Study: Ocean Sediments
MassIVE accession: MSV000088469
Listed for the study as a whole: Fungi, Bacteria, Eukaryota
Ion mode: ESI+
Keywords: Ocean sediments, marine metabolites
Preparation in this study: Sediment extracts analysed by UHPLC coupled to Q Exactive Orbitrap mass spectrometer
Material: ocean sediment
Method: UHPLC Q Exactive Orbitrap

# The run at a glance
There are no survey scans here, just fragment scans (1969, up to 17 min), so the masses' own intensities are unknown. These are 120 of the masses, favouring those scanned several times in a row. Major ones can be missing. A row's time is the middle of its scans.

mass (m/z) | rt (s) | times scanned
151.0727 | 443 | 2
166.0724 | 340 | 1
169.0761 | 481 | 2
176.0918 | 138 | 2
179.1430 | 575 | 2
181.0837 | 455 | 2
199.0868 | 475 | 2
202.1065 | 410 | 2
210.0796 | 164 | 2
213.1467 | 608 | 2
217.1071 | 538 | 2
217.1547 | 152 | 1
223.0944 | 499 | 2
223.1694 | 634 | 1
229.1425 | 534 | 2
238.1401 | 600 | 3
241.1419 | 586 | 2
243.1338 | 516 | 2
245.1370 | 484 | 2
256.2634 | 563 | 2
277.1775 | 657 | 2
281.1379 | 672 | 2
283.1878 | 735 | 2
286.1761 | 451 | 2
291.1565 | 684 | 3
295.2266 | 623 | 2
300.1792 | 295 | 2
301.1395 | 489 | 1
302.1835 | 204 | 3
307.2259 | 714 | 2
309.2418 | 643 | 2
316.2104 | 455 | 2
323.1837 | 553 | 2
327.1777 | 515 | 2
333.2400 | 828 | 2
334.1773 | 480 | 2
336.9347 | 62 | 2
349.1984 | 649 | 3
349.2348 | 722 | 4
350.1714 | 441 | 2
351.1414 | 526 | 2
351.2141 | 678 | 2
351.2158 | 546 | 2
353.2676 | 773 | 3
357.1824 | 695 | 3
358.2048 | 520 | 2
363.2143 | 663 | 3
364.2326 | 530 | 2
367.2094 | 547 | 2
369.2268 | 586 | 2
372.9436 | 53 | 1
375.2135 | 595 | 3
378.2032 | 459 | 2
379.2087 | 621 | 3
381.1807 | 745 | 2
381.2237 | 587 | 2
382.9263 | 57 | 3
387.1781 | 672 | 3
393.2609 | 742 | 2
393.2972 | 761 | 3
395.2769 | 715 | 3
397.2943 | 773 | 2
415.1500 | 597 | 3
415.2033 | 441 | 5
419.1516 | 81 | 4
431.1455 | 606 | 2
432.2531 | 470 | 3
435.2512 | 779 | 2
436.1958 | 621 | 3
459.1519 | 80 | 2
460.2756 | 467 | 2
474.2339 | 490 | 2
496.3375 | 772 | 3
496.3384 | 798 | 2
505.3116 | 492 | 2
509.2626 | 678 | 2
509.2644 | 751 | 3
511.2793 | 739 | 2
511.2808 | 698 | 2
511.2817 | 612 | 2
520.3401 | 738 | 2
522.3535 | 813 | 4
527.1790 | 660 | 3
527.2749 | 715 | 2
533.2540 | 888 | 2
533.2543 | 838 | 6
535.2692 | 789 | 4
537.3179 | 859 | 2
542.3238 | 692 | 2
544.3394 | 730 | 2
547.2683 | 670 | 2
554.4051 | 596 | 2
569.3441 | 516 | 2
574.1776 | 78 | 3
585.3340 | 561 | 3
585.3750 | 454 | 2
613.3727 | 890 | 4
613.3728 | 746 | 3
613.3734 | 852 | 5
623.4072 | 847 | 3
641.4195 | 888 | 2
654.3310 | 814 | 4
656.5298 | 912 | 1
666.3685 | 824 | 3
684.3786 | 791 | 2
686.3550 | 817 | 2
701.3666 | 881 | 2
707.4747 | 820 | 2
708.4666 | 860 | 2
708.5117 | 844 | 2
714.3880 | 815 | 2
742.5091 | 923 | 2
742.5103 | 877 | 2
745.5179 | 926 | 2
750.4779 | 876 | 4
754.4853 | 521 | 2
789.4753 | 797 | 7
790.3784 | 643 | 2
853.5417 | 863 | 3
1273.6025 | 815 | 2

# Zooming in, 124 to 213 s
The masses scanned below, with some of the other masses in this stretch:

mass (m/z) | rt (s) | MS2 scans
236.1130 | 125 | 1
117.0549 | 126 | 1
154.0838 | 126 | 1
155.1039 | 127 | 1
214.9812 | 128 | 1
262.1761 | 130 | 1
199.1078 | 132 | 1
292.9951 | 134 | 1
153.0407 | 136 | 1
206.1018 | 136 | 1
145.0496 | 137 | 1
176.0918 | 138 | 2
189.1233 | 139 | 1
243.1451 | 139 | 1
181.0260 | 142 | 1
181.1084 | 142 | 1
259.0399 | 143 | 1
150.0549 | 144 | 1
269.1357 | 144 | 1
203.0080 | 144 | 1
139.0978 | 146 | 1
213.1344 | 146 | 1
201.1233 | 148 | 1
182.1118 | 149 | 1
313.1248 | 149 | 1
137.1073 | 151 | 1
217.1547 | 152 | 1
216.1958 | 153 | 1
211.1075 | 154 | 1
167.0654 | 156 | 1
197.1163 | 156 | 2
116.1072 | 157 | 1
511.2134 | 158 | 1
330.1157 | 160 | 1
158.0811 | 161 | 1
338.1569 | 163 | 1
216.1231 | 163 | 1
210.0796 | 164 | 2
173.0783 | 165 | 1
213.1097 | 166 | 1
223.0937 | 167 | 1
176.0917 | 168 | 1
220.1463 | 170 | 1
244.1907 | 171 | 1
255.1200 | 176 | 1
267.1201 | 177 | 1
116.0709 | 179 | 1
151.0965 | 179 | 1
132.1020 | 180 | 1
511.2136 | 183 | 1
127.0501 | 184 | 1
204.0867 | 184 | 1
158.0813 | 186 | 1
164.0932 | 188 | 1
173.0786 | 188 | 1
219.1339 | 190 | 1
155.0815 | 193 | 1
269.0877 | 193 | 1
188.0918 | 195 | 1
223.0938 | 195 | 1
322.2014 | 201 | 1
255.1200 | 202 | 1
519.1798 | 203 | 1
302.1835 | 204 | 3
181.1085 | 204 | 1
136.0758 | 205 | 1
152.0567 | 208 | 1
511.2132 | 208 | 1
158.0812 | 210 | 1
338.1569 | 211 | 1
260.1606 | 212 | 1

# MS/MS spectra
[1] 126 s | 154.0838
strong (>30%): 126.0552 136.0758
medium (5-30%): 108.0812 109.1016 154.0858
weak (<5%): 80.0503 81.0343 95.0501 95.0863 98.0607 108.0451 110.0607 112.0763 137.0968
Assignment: Ion formula probably C6H13NNaO2+.

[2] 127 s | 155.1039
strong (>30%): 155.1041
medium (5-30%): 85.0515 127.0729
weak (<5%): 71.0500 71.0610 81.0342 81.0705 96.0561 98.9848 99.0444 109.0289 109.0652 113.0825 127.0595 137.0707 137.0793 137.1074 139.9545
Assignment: [M+H]+ of C5H10N6; best candidate, uncertain: 2-N-ethyl-1,3,5-triazine-2,4,6-triamine, CCNc1nc(N)nc(N)n1. (p = 0.60).
Structure candidates for C5H10N6 [M+H]+, most likely first:
  2-N-ethyl-1,3,5-triazine-2,4,6-triamine, CCNc1nc(N)nc(N)n1 0.60
  other 0.40

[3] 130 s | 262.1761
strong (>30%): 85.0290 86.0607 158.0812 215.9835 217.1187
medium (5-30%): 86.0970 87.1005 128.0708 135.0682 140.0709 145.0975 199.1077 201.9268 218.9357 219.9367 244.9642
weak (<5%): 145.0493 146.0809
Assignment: Ion formula probably C11H24N3O4+. (p = 0.63)

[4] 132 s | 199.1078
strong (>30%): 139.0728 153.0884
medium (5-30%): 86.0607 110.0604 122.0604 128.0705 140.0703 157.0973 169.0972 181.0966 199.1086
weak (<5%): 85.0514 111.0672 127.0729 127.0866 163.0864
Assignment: Assigned product ions: 181.0966 C9H13N2O2+, 140.0703 C7H10NO2+, 128.0705 C6H10NO2+, 122.0604 C7H8NO+, 110.0604 C6H8NO+, 86.0607 C4H8NO+. Ion formula probably C9H15N2O3+. Some main peaks are unassigned, so the spectrum may be mixed.

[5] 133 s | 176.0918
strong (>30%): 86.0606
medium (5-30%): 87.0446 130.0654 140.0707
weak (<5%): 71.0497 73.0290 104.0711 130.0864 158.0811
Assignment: Tentatively 4-(3-hydroxypropanoylamino)butanoic acid, O=C(O)CCCNC(=O)CCO or a related isomer (C7H13NO4, [M+H]+). (p = 0.50). Class: Carboxylic acids and derivatives.
Structure candidates for C7H13NO4 [M+H]+, most likely first:
  4-(3-hydroxypropanoylamino)butanoic acid, O=C(O)CCCNC(=O)CCO 0.35
  CC(O)C(=O)NCCCC(=O)O (in silico) 0.06
  other 0.59

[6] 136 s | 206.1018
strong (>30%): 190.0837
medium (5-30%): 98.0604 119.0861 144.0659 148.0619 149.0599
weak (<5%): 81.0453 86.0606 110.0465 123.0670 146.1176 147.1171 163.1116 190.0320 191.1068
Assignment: Formula candidates: C8H16NO5+, score 0.22. Small ions: 148.0619 C6H6N5+, 144.0659 C6H10NO3+, 119.0861 C9H11+, 98.0604 C5H8NO+.

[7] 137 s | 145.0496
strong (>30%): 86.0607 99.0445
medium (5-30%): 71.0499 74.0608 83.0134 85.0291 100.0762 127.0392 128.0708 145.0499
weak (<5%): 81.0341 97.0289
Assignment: The ion is C6H9O4+. Some main peaks are unassigned, so the spectrum may be mixed.

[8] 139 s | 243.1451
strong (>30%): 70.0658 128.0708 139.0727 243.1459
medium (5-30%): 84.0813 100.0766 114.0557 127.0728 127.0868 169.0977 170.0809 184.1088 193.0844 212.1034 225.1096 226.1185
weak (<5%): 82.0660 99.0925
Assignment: Assigned ions: 128.0708 C6H10NO2+, 84.0813 C5H10N+, 70.0658 C4H8N+. Ion formula probably C10H19N4O3+. (p = 0.79)

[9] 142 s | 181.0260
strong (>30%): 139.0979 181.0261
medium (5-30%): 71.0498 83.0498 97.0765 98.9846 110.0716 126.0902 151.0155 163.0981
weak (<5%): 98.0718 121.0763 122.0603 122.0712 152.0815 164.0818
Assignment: Ion formula probably C5H10O5P+. The call may need more than this one scan.

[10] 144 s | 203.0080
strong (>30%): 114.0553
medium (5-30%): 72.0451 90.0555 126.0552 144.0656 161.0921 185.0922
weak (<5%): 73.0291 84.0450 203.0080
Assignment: Not annotated.

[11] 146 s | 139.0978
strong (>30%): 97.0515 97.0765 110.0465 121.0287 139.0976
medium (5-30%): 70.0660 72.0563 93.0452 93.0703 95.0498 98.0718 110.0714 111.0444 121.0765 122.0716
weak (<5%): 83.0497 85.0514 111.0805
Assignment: Likely formula C6H10N4 ([M+H]+, ion C6H11N4+). (p = 0.75)

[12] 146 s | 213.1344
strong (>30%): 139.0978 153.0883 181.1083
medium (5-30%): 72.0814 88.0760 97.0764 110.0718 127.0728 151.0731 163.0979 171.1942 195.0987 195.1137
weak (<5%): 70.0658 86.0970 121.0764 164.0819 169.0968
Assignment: Ion formula probably C9H17N4O2+. The call may need more than this one scan. (p = 0.53)

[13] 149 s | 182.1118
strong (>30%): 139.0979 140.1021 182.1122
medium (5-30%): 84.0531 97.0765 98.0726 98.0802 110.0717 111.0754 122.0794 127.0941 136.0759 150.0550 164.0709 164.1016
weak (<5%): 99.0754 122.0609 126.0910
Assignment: The ion is C8H13N4O+. The selected precursor is its M+1 isotope peak.

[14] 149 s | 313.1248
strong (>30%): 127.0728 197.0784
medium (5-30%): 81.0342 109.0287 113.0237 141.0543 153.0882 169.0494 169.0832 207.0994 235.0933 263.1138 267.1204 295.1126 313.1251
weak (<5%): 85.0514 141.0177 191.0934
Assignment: Formula candidates: C13H22NaO7+, score 0.34. Small ions: 113.0237 C5H5O3+, 109.0287 C6H5O2+.

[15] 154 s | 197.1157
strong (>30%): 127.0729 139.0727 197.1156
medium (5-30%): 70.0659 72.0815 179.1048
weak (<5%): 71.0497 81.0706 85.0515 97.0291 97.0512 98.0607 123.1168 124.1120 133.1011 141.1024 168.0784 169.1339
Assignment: Likely formula C7H12N6O ([M+H]+, ion C7H13N6O+). (p = 0.70)

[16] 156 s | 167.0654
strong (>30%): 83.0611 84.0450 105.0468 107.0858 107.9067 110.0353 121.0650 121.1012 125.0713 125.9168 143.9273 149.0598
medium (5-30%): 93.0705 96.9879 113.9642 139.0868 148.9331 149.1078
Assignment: Small ions: 107.0858 C8H11+, 93.0705 C7H9+.

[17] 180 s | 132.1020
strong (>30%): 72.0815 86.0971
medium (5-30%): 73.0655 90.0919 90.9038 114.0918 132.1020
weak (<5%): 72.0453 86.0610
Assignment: Tentatively Leucine, CC(C)CC(N)C(=O)O or a related isomer (C6H13NO2, [M+H]+). (p = 0.50). Class: Carboxylic acids and derivatives.
Structure candidates for C6H13NO2 [M+H]+, most likely first:
  Leucine, CC(C)CC(N)C(=O)O 0.25
  Isoleucine, CCC(C)C(N)C(=O)O 0.09
  other 0.66

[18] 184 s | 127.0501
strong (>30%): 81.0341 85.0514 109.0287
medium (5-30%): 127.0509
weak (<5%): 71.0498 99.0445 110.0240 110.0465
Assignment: Likely formula C5H6N2O2 ([M+H]+, ion C5H7N2O2+).

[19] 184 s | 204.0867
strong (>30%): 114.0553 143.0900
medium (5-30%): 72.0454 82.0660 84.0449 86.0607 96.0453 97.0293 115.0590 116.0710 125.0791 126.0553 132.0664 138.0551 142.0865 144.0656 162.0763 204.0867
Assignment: The ion is C8H14NO5+. (p = 1.00)

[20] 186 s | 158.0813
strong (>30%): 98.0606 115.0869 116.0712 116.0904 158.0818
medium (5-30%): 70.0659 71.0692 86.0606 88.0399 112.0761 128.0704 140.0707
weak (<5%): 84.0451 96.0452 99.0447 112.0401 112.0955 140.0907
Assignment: Likely formula C7H11NO3 ([M+H]+, ion C7H12NO3+).

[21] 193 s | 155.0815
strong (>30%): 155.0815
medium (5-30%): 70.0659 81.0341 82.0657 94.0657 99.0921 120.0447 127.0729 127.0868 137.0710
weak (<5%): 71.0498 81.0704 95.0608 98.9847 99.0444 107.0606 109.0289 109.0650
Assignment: Likely formula C7H10N2O2 ([M+H]+, ion C7H11N2O2+). (p = 0.78)

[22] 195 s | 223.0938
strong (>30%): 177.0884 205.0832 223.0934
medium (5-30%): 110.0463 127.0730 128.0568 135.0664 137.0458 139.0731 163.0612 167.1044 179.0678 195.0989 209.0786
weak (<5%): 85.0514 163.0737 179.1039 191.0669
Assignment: Ion formula probably C8H11N6O2+. The call may need more than this one scan. (p = 0.67)

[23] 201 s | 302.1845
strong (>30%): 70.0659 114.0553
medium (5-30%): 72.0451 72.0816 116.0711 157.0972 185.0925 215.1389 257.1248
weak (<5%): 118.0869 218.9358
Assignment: Small ions: 157.0972 C7H13N2O2+, 116.0711 C5H10NO2+, 114.0553 C5H8NO2+.

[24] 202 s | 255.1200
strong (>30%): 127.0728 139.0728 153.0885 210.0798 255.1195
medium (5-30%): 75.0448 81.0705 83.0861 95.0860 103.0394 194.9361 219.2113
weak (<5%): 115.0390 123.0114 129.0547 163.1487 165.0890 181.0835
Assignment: Assigned product ions: 103.0394 C4H7O3+, 75.0448 C3H7O2+. Ion formula probably C9H15N6O3+. (p = 0.51)

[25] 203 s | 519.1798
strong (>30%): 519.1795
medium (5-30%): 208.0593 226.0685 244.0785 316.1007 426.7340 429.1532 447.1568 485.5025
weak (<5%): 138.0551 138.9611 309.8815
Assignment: Assigned ions: 316.1007 C11H19NNaO8+, 226.0685 C8H13NNaO5+, 208.0593 C8H11NNaO4+. Likely (NAG)(NAM)-None, CC(=O)NC1C(OC2C(CO)OC(O)C(NC(C)=O)C2OC(C)C(=O)O)OC(CO)C(O)C1O (C19H32N2O13, [M+Na]+). (p = 0.72). Class: Organooxygen compounds.
Structure candidates for C19H32N2O13 [M+Na]+, most likely first:
  (NAG)(NAM)-None, CC(=O)NC1C(OC2C(CO)OC(O)C(NC(C)=O)C2OC(C)C(=O)O)OC(CO)C(O)C1O 0.72
  CC(=O)NC(C=O)C(OC(C)C(=O)O)C(OC1OC(CO)C(O)C(O)C1NC(C)=O)C(O)CO 0.10
  beta-MurNAc-(1->4)-GlcpNAc, CC(=O)NC1C(O)OC(CO)C(OC2OC(CO)C(O)C(OC(C)C(=O)O)C2NC(C)=O)C1O 0.03
  other 0.15

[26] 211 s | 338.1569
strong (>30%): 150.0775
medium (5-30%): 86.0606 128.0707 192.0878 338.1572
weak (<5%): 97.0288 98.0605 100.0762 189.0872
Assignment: Likely formula C13H19N7O4 ([M+H]+, ion C13H20N7O4+). (p = 0.82) Class: Purine nucleosides.

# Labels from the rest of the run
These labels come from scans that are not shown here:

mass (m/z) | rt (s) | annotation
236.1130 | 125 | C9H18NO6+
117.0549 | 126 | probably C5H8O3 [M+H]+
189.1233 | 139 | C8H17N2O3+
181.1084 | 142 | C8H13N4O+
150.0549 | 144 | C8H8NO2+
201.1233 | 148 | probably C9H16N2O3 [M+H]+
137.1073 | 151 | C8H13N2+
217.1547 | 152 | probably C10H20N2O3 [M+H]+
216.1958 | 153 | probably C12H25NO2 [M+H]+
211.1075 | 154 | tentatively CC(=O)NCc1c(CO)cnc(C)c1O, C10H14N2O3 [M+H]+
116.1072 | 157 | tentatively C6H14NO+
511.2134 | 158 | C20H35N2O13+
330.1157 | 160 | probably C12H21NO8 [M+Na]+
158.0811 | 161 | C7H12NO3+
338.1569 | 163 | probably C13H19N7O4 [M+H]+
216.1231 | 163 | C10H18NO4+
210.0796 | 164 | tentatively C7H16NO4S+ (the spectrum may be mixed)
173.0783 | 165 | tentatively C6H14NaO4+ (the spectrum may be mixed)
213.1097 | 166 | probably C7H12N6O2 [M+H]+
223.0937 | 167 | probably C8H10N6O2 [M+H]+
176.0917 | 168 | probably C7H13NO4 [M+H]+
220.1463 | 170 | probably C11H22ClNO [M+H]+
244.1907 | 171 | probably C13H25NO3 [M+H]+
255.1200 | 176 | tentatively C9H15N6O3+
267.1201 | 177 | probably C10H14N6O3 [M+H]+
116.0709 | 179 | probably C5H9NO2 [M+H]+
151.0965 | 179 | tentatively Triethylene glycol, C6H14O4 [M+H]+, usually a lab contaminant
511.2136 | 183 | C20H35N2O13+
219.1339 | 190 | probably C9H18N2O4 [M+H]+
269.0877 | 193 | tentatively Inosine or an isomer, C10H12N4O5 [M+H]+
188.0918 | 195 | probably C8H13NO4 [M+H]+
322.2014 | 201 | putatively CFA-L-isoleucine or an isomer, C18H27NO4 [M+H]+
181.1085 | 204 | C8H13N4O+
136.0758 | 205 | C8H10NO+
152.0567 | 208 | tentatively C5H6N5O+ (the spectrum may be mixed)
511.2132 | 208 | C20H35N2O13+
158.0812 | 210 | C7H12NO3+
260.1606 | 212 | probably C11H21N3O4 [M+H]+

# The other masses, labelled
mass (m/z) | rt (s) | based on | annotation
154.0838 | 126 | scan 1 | tentatively C6H13NNaO2+
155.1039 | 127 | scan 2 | tentatively 2-N-ethyl-1,3,5-triazine-2,4,6-triamine, C5H10N6 [M+H]+
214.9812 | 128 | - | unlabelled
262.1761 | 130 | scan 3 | tentatively C11H24N3O4+
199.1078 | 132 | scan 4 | tentatively C9H15N2O3+ (the spectrum may be mixed)
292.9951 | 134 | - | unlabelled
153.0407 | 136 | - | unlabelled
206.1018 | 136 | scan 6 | unlabelled
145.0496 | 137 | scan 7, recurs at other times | probably C6H9O4+ (the spectrum may be mixed) (perhaps background, or a peak's tail)
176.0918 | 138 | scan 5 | tentatively 4-(3-hydroxypropanoylamino)butanoic acid or an isomer, C7H13NO4 [M+H]+
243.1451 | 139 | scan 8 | tentatively C10H19N4O3+
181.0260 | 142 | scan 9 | tentatively C5H10O5P+
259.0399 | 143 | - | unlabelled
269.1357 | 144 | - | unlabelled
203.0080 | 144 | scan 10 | unlabelled
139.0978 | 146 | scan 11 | probably C6H10N4 [M+H]+
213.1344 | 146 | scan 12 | tentatively C9H17N4O2+
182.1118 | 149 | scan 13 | perhaps an isotope peak of C8H13N4O+
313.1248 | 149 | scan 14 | unlabelled
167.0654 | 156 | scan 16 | unlabelled
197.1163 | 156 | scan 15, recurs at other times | probably C7H12N6O [M+H]+ (perhaps background, or a peak's tail)
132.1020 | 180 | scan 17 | tentatively Leucine or an isomer, C6H13NO2 [M+H]+
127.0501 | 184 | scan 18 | probably C5H6N2O2 [M+H]+
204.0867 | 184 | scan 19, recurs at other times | C8H14NO5+ (perhaps background, or a peak's tail)
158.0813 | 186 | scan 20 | probably C7H11NO3 [M+H]+
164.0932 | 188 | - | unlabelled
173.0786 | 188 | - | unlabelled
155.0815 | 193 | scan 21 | probably C7H10N2O2 [M+H]+
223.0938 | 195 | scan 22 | tentatively C8H11N6O2+
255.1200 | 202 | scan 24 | tentatively C9H15N6O3+
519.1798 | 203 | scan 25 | likely (NAG)(NAM)-None, C19H32N2O13 [M+Na]+
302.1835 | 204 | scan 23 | unlabelled
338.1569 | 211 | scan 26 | probably C13H19N7O4 [M+H]+